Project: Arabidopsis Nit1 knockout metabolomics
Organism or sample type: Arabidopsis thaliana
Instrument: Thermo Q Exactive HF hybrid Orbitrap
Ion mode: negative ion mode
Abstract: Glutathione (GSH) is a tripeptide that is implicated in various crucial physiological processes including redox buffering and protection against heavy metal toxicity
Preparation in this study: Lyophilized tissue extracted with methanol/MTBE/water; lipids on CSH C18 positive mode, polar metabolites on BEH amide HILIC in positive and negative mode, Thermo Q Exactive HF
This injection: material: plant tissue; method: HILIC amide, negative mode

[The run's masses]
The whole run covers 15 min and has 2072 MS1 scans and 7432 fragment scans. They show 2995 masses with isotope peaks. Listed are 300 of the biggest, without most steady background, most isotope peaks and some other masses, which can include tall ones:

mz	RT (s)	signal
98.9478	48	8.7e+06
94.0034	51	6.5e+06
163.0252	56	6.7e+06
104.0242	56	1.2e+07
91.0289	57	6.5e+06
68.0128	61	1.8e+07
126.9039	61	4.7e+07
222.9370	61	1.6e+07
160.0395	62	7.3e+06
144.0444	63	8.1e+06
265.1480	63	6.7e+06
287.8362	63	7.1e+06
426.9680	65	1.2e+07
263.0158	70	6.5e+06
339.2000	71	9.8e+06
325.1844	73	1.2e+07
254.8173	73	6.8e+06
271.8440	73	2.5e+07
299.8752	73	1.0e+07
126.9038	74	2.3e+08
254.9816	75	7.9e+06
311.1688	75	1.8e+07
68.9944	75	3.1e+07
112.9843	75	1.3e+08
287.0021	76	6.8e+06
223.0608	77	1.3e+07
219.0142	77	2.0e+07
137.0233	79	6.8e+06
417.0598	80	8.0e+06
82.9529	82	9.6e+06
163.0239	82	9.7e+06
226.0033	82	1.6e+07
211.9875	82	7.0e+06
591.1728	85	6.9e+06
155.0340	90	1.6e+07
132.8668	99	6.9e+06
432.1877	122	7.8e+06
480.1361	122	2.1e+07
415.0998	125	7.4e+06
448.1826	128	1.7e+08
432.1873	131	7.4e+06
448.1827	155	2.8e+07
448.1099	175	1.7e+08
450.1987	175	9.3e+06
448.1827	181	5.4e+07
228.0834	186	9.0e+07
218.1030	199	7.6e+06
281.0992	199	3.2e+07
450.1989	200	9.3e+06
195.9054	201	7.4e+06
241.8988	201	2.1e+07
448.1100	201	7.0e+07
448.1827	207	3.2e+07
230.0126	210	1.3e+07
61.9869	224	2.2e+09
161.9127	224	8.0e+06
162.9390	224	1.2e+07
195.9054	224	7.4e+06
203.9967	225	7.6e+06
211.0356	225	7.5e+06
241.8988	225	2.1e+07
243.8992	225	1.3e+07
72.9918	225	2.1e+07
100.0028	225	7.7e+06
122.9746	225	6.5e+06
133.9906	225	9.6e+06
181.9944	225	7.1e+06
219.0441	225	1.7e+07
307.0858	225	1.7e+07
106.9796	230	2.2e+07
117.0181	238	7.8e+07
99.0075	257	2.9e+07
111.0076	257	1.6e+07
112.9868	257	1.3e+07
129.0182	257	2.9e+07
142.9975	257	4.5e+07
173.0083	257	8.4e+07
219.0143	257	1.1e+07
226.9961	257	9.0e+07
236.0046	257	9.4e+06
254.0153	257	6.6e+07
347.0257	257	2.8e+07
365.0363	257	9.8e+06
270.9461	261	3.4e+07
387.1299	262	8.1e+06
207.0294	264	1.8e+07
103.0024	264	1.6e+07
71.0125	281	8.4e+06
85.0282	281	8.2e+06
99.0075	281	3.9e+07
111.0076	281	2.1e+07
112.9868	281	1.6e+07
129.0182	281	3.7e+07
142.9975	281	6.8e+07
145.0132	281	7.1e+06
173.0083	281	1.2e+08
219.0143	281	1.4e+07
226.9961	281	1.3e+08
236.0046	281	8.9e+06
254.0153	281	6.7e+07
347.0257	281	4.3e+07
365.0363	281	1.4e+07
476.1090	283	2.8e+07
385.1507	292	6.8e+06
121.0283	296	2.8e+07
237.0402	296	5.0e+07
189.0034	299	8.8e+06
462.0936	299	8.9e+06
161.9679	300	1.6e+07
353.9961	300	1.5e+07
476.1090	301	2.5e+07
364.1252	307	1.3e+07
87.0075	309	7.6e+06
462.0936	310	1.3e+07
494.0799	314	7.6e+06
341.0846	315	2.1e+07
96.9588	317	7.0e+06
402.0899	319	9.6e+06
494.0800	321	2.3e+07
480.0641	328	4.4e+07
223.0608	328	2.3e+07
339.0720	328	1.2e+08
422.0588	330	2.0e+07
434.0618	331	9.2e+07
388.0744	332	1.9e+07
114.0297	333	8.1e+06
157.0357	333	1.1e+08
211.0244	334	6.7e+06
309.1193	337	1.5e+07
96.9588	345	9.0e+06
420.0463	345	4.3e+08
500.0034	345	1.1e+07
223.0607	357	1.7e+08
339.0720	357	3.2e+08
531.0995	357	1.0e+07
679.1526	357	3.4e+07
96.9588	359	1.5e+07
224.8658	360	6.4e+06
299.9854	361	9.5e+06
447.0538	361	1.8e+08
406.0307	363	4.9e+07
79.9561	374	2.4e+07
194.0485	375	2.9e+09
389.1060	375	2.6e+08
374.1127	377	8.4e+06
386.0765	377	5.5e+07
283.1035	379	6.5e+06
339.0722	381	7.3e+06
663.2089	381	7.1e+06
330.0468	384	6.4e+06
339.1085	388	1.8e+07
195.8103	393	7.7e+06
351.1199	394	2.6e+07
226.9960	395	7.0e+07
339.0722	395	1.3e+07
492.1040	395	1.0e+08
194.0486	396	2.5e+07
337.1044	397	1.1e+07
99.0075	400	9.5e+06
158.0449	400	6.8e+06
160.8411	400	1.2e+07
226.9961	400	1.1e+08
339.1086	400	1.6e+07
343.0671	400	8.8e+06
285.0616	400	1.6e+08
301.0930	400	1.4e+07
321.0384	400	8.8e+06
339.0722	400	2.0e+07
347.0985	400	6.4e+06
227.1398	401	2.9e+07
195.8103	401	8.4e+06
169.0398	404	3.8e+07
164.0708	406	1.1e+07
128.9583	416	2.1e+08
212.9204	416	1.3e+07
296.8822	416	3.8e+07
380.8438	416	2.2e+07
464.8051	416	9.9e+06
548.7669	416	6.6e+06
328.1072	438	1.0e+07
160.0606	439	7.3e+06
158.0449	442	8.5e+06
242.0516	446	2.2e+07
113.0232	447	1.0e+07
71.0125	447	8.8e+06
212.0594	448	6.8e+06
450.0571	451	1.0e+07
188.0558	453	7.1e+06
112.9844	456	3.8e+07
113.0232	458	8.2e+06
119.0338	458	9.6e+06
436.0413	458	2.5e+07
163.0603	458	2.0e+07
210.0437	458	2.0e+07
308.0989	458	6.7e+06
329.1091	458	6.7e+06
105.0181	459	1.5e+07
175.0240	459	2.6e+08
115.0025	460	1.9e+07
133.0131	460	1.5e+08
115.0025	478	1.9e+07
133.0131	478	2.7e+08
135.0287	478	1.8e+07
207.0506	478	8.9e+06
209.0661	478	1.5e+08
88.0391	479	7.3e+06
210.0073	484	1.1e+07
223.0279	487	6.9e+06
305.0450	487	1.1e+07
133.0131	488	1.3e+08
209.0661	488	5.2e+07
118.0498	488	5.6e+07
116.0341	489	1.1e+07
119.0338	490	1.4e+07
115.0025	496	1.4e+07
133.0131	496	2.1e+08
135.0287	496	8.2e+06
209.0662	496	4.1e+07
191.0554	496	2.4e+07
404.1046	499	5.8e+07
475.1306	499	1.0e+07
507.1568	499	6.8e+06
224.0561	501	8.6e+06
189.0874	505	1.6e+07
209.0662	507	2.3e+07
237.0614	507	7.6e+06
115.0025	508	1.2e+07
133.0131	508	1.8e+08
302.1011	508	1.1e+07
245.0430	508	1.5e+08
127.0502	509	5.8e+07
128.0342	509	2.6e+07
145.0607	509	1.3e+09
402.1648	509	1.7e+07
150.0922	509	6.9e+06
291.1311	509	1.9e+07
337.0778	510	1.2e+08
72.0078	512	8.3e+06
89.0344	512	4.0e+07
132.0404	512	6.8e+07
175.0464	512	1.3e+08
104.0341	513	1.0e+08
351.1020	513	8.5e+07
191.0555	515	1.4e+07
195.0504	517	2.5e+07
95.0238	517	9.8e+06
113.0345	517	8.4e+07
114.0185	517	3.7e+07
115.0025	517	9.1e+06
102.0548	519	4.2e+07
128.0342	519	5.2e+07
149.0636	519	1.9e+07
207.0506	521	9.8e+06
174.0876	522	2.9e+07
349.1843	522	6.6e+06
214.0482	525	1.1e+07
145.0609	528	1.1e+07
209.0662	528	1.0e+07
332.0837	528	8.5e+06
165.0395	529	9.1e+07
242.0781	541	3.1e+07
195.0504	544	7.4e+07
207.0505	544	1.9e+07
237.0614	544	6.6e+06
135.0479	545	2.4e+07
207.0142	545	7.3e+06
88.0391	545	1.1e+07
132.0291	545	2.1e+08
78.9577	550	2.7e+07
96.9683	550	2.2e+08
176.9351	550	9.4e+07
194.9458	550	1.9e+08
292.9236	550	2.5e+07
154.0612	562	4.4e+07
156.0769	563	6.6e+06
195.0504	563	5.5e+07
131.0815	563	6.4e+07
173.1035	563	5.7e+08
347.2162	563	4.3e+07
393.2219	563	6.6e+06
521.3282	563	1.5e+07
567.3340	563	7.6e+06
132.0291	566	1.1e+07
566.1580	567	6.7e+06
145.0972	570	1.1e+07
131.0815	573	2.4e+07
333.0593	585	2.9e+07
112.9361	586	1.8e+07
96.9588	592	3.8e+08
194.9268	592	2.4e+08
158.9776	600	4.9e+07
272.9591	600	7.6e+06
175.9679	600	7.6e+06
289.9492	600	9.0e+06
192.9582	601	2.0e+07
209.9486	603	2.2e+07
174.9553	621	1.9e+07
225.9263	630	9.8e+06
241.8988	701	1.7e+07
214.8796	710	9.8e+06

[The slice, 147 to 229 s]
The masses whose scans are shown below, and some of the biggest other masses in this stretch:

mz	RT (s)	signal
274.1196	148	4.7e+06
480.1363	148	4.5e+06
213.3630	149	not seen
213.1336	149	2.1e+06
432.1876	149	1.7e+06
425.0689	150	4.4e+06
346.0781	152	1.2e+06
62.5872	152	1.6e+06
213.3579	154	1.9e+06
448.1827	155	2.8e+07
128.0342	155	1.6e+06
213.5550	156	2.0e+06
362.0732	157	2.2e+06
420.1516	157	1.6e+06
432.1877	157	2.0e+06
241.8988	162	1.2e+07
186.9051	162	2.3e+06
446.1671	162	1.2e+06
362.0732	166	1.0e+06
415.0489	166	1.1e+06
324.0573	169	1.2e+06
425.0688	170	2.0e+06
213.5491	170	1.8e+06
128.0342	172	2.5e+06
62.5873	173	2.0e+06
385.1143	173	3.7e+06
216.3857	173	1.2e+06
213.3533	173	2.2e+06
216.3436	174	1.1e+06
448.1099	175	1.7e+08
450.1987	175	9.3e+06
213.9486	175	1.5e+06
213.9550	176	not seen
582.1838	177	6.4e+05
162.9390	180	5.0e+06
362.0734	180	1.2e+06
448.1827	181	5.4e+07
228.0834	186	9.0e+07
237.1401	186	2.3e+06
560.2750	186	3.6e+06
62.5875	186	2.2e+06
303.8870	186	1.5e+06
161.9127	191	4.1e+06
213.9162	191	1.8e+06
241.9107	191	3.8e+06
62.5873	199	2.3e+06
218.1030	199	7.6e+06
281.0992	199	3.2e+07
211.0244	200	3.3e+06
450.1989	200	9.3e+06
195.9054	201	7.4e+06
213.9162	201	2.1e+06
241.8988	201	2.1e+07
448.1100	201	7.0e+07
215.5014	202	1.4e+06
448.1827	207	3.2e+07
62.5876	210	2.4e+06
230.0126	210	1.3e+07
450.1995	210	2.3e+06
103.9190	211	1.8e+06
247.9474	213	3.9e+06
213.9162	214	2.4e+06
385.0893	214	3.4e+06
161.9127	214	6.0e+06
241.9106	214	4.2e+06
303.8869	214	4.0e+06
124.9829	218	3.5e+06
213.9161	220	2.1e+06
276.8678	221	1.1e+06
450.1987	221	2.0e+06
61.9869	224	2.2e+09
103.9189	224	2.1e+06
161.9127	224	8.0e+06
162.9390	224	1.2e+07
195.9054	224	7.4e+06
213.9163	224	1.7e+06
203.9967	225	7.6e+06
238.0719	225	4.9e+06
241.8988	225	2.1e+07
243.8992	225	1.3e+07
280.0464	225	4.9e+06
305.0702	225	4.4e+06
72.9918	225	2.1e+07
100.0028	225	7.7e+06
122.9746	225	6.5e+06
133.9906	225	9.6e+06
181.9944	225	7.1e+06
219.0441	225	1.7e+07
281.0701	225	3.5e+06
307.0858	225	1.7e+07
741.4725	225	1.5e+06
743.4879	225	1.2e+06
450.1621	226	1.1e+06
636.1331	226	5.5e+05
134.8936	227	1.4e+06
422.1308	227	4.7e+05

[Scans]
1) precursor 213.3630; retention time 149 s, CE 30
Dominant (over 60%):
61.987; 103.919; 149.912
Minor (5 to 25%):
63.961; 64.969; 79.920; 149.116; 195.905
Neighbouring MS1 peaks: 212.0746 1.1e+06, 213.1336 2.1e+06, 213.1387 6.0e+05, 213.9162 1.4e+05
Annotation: Reads as inorganic or metal-containing ion. Confidence 0.80.

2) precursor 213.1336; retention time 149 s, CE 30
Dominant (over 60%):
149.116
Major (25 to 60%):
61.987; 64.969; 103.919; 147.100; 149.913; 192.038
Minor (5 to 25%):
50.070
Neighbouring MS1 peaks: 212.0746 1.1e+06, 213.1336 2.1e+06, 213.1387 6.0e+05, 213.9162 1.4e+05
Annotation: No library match. No confident formula. Neutral losses: CH2O2 + H2O to 149.116. By mass alone: 149.116 C7H17O3-.

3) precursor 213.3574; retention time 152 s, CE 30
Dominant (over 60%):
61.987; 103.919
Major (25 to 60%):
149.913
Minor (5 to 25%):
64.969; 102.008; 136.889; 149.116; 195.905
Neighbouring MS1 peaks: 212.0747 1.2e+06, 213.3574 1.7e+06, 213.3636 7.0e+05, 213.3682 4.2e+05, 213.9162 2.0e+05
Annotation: Reads as inorganic or metal-containing ion. Confidence 0.80.

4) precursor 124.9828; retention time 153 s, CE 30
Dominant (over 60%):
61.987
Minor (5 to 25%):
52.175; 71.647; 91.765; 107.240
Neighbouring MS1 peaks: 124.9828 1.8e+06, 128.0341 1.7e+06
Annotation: Reads as inorganic or metal-containing ion. A better scan would help confirm this. Confidence 0.78.

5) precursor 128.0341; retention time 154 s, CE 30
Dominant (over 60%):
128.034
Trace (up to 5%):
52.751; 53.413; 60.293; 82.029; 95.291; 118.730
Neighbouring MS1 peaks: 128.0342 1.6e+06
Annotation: Ion formula C5H6NO3-; adduct and structure open. A better scan would help confirm this.

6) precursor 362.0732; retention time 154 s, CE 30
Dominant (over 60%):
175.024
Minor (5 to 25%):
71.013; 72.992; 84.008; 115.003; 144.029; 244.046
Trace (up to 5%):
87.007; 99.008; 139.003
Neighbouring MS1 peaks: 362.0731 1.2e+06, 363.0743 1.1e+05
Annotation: Tentative composition C13H16NO11-. Confidence 0.74.
Annotated peaks: 175.024 C6H7O6- (C7H9NO5 lost) | 144.029 C5H6NO4- | 115.003 C4H3O4- | 84.008 C3H2NO2- | 72.992 C2HO3- | 71.013 C3H3O2-

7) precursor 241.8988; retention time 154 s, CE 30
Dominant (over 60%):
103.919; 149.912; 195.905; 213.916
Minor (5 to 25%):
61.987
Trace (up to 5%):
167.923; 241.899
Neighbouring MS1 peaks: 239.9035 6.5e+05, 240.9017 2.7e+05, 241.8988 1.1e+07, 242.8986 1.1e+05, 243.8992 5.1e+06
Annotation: Reads as inorganic or metal-containing ion. Confidence 0.80.

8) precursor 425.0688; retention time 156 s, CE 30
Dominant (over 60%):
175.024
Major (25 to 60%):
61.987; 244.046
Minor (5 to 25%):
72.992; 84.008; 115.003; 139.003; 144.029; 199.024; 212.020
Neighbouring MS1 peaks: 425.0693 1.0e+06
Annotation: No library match. Formula candidates: C14H21N2O9S2-, score 0.38. By mass alone: 115.003 C4H3O4-, 84.008 C3H2NO2-, 72.992 C2HO3-.

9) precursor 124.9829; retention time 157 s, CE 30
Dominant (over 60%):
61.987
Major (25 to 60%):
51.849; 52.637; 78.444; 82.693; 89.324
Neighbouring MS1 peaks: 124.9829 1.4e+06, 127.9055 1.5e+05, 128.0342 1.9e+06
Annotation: Reads as inorganic or metal-containing ion. A better scan would help confirm this. Confidence 0.78.

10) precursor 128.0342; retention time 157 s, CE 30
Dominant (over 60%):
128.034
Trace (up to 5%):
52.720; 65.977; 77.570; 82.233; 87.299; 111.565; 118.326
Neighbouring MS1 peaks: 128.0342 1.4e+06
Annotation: Ion formula C5H6NO3-; adduct and structure open. A better scan would help confirm this.

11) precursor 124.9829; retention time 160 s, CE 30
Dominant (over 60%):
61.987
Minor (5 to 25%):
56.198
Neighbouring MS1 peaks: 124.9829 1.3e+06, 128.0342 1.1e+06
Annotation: Reads as inorganic or metal-containing ion. A better scan would help confirm this. Confidence 0.78.

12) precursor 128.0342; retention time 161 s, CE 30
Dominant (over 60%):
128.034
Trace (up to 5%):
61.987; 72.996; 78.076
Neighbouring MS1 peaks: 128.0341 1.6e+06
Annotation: Ion formula C5H6NO3-; adduct and structure open. A better scan would help confirm this.

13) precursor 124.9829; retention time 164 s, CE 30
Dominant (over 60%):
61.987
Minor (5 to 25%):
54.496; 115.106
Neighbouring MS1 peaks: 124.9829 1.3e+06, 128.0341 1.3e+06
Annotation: Reads as inorganic or metal-containing ion. A better scan would help confirm this. Confidence 0.78.

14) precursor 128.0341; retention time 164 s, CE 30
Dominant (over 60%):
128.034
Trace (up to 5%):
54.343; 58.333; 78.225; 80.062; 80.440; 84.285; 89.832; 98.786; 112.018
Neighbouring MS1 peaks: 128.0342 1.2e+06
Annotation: Ion formula C5H6NO3-; adduct and structure open. A better scan would help confirm this.

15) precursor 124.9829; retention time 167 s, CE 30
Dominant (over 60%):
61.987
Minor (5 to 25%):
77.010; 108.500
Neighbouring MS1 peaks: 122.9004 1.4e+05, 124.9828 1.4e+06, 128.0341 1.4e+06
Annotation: Reads as inorganic or metal-containing ion. A better scan would help confirm this. Confidence 0.78.

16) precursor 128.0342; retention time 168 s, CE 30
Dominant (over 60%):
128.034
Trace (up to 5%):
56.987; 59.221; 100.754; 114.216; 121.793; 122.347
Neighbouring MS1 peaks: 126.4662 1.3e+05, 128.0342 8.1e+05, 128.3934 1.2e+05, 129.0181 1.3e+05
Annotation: Tentative composition C5H6NO3-. A better scan would help confirm this.

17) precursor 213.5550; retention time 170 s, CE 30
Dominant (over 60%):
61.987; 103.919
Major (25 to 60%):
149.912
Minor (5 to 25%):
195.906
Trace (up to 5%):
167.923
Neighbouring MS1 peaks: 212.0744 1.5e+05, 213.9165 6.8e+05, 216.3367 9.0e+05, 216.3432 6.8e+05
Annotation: Reads as inorganic or metal-containing ion. Confidence 0.80.

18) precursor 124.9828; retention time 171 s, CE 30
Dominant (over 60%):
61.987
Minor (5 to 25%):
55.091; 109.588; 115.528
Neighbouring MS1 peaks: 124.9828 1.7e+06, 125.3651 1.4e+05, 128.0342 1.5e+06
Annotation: Reads as inorganic or metal-containing ion. A better scan would help confirm this. Confidence 0.78.

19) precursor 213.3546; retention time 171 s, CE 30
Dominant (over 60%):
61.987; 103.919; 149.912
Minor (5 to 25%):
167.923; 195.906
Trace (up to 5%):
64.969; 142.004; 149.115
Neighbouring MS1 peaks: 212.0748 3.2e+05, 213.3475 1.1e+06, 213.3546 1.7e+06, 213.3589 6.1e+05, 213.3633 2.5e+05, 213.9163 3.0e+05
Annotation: Reads as inorganic or metal-containing ion. Confidence 0.80. The spectrum may be mixed.

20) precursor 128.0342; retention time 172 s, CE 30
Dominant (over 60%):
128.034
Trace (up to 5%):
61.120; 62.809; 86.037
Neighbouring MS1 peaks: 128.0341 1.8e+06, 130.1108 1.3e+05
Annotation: Tentative composition C5H6NO3-. A better scan would help confirm this.

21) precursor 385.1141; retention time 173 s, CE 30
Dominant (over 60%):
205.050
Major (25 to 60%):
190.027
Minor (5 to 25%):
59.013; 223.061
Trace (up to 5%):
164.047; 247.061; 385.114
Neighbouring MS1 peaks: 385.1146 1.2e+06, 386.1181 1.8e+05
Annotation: Likely formula C17H22O10 ([M-H]-, ion C17H21O10-). Confidence 1.00. Class: Cinnamic acids and derivatives.
Annotated peaks: 385.114 C17H21O10- (precursor) | 205.050 C11H9O4- (C6H12O6 lost) | 59.013 C2H3O2-
Candidates for C17H22O10 [M-H]-, with the chance of each: Sinapoylhexoside, COc1cc(C=CC(=O)OC2OC(CO)C(O)C(O)C2O)cc(OC)c1O 22% | COc1cc(C=CC(=O)OC2C(O)OC(CO)C(O)C2O)cc(OC)c1O (in silico) 12% | COc1cc(C=CC(=O)OC2C(O)C(O)OC(CO)C2O)cc(OC)c1O 4% | COc1cc(C=CC(=O)OCC2OC(O)C(O)C(O)C2O)cc(OC)c1O 3% | none of these 59%

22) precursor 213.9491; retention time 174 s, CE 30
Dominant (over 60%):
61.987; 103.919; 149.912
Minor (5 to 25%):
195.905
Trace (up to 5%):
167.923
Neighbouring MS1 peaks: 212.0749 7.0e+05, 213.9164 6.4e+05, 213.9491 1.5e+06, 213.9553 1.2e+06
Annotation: Reads as inorganic or metal-containing ion. Confidence 0.80. The spectrum may be mixed.

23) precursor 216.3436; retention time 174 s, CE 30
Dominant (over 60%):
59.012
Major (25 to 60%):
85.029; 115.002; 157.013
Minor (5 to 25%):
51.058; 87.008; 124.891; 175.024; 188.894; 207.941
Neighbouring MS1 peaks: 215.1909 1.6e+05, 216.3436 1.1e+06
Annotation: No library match. No confident formula.

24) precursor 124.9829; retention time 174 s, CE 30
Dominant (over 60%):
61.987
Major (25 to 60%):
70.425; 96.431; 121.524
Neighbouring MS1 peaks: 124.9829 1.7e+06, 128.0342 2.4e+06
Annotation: Reads as inorganic or metal-containing ion. A better scan would help confirm this. Confidence 0.78.

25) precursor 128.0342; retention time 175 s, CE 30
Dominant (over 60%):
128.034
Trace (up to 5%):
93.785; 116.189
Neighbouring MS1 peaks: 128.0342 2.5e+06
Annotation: Tentative composition C5H6NO3-. A better scan would help confirm this.

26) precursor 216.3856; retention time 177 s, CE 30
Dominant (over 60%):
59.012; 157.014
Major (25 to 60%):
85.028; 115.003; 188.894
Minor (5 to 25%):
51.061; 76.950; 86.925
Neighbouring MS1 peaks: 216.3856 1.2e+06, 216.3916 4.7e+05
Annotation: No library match. No confident formula.

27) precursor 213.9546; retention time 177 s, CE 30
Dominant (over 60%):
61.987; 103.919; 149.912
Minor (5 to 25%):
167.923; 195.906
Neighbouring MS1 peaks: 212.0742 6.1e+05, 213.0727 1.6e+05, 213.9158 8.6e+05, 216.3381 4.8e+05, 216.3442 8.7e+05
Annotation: Reads as inorganic or metal-containing ion. Confidence 0.80.

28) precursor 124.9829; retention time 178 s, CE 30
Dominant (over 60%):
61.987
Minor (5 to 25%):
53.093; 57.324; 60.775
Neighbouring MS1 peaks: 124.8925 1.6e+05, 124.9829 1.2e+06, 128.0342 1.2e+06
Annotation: Reads as inorganic or metal-containing ion. A better scan would help confirm this. Confidence 0.78.

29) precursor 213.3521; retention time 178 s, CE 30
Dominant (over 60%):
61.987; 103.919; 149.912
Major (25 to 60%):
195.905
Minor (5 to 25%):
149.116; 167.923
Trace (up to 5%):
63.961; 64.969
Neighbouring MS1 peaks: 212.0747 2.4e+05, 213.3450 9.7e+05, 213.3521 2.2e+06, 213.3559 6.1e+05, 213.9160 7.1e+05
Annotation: Reads as inorganic or metal-containing ion. Confidence 0.80.

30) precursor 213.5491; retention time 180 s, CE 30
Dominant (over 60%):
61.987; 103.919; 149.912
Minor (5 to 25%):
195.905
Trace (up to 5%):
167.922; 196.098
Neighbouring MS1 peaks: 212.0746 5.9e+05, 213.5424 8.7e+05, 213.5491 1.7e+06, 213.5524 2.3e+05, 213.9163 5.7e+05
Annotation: Reads as inorganic or metal-containing ion. Confidence 0.80. The spectrum may be mixed.

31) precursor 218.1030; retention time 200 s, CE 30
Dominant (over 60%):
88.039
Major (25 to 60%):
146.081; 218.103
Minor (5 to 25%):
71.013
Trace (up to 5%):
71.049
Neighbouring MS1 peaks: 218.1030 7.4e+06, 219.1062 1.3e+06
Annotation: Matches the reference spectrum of pantothenic acid. Formula C9H17NO5, ion [M-H]-, structure CC(C)(CO)C(O)C(=O)NCCC(=O)O.
Annotated peaks: 218.103 C9H16NO5- (precursor) | 146.081 C6H12NO3- from *NC(=O)C(O)C(C)(C)CO | 88.039 C3H6NO2- (C6H10O3 lost) | 71.049 C4H7O- from *C(C)(C)CO | 71.013 C3H3O2- (C6H13NO3 lost)

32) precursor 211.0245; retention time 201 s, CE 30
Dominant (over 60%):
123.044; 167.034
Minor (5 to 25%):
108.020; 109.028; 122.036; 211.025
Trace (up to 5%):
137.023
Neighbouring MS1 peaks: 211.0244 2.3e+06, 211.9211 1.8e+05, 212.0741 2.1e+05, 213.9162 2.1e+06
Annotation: Likely formula C9H8O6 ([M-H]-, ion C9H7O6-). Confidence 0.98.
Annotated peaks: 211.025 C9H7O6- (precursor) | 167.034 C8H7O4- (CO2 lost) | 137.023 C7H5O3- (C2H2O3 lost) | 123.044 C7H7O2- (C2O4 lost) | 109.028 C6H5O2- (C3H2O4 lost)
Candidates for C9H8O6 [M-H]-, with the chance of each: 4-(carboxymethyl)-2,5-dihydroxybenzoic acid, O=C(O)Cc1cc(O)c(C(=O)O)cc1O 35% | O=C(O)C(C(=O)O)c1ccc(O)c(O)c1 (in silico) 6% | 2-(carboxymethyl)-4,5-dihydroxybenzoic acid, O=C(O)Cc1cc(O)c(O)cc1C(=O)O 5% | none of these 54%

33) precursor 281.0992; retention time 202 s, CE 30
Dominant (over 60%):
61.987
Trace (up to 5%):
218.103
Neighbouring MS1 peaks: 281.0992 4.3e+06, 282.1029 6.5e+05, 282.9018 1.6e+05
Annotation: Elutes with scan 31, and the two masses fit one molecule, C9H17NO5, as [M-H]- there and [M+NO3]- here. So this ion is probably C9H17N2O8-.

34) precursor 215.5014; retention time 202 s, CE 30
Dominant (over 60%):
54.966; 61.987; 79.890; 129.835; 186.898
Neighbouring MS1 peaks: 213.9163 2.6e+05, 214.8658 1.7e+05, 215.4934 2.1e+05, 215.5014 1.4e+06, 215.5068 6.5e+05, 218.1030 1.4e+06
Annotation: Reads as inorganic or metal-containing ion. Confidence 0.65.

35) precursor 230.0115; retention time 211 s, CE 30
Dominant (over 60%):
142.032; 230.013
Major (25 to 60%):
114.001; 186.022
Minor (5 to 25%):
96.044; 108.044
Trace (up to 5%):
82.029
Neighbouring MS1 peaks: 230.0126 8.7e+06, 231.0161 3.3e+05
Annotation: [M-H]- of C8H9NO5S; best candidate, uncertain: O=C(O)C1CSC2(C(=O)O)CCC(=O)N12. Confidence 0.54. Class: Carboxylic acids and derivatives.
Annotated peaks: 230.013 C8H8NO5S- (precursor) | 186.022 C7H8NO3S- (CO2 lost) | 142.032 C6H8NOS- (C2O4 lost) | 114.001 C4H4NOS- (C4H4O4 lost) | 108.044 C6H6NO- (C2H2O4S lost) | 96.044 C5H6NO- (C3H2O4S lost)
Candidates for C8H9NO5S [M-H]-, with the chance of each: O=C(O)C1CSC2(C(=O)O)CCC(=O)N12 54% | none of these 46%

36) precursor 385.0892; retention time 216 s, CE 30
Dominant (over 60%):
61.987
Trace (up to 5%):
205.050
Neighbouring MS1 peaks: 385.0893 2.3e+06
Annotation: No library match. Formula candidates: C15H17N2O10-, score 0.55.

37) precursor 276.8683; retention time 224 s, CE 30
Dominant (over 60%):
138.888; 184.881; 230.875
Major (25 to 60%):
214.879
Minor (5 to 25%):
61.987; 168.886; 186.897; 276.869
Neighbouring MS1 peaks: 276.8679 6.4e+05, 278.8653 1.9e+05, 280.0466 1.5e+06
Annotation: Reads as inorganic or metal-containing ion. Confidence 0.80.

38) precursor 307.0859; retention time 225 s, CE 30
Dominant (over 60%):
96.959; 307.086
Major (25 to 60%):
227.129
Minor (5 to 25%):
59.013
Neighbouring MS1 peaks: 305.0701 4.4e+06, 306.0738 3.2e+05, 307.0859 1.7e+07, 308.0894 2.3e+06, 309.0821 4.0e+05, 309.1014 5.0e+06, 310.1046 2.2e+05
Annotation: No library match. No confident formula. Neutral losses: SO3 to 227.129. By mass alone: 59.013 C2H3O2-.

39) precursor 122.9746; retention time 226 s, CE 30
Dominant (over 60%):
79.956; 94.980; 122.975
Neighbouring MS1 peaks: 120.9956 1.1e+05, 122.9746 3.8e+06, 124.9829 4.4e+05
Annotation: Likely formula C2H4O4S ([M-H]-, ion C2H3O4S-). Confidence 1.00. Class: Organic sulfonic acids and derivatives.
Annotated peaks: 122.975 C2H3O4S- (precursor) | 94.980 CH3O3S- (CO lost)
Candidates for C2H4O4S [M-H]-, with the chance of each: Sulfoacetaldehyde, O=CCS(=O)(=O)O 39% | oxirane-2-sulfonic acid, O=S(=O)(O)C1CO1 4% | none of these 57%

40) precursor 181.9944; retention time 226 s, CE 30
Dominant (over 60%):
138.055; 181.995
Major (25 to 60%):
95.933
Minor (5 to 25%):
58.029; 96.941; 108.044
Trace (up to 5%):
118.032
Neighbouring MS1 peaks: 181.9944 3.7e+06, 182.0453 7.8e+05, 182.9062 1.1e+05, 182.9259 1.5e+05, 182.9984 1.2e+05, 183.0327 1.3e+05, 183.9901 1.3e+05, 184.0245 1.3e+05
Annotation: Tentative composition C4H8NO3S2-.

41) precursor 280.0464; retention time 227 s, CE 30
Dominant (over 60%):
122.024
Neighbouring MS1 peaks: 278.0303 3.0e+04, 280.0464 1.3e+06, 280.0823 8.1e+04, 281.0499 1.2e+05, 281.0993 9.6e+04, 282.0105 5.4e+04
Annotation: Likely formula C12H11NO7 ([M-H]-, ion C12H10NO7-). Confidence 0.83.
Annotated peaks: 122.024 C6H4NO2- (C6H6O5 lost)
Candidates for C12H11NO7 [M-H]-, with the chance of each: O=C1OC(C(O)COC(=O)c2cccnc2)C(O)=C1O 46% | O=C1OC(C(O)CO)C(OC(=O)c2cccnc2)=C1O 24% | none of these 30%

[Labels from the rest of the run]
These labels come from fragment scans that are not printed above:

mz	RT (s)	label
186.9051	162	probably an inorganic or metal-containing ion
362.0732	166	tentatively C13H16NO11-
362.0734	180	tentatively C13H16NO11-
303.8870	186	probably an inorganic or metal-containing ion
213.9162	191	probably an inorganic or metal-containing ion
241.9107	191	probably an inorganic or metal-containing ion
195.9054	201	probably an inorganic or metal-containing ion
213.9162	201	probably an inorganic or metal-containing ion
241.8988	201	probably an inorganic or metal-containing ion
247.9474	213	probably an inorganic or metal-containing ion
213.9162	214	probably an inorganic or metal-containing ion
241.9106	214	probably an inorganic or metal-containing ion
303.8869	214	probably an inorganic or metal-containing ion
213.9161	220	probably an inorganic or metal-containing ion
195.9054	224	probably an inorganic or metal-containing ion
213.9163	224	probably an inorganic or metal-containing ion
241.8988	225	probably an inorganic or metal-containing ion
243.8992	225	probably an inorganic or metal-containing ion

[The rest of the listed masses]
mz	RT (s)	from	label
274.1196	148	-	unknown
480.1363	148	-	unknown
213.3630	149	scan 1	probably an inorganic or metal-containing ion (not in the survey scan, so doubtful)
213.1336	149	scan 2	unknown
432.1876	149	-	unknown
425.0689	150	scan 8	unknown
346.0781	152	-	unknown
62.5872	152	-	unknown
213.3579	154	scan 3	probably an inorganic or metal-containing ion
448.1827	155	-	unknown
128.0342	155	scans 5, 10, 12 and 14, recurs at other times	probably C5H6NO3- (perhaps background, or a peak's tail)
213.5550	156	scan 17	probably an inorganic or metal-containing ion
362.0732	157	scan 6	tentatively C13H16NO11-
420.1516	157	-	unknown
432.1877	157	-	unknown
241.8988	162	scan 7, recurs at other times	probably an inorganic or metal-containing ion (perhaps background, or a peak's tail)
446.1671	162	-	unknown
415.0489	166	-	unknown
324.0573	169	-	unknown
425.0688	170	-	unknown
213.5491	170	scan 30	probably an inorganic or metal-containing ion
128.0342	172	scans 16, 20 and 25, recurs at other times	tentatively C5H6NO3- (perhaps background, or a peak's tail)
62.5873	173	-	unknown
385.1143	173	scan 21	probably C17H22O10 [M-H]-
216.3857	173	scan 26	unknown
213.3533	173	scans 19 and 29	probably an inorganic or metal-containing ion
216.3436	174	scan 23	unknown
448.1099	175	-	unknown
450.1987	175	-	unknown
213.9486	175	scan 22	probably an inorganic or metal-containing ion
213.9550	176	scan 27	probably an inorganic or metal-containing ion (not in the survey scan, so doubtful)
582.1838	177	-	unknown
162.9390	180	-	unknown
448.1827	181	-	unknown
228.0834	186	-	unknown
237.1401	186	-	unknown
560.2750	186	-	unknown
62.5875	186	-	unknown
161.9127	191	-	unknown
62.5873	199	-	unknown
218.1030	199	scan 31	putatively pantothenic acid, C9H17NO5 [M-H]-
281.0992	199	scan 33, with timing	probably [M+NO3]- of the molecule that gives 218.1030 (putatively pantothenic acid)
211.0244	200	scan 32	probably C9H8O6 [M-H]-
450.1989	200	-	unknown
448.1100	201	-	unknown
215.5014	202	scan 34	probably an inorganic or metal-containing ion
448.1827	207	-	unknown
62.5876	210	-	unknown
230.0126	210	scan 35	tentatively O=C(O)C1CSC2(C(=O)O)CCC(=O)N12, C8H9NO5S [M-H]-
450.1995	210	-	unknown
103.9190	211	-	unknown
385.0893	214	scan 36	unknown
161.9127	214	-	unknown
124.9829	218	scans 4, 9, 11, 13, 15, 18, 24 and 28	probably an inorganic or metal-containing ion
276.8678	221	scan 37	probably an inorganic or metal-containing ion
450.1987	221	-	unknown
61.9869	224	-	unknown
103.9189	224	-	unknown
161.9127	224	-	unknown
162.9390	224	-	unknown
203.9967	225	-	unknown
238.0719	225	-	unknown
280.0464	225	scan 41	probably C12H11NO7 [M-H]-
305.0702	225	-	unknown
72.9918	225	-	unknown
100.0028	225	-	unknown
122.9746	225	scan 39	probably C2H4O4S [M-H]-
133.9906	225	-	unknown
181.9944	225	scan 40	tentatively C4H8NO3S2-
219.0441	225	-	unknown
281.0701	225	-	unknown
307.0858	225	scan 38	unknown
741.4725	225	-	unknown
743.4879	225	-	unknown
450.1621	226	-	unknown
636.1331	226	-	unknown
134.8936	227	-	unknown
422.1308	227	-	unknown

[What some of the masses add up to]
- At 199 s, 2 masses probably come from one molecule, putatively pantothenic acid (C9H17NO5): 218.1030 [M-H]- and 281.0992 [M+NO3]-.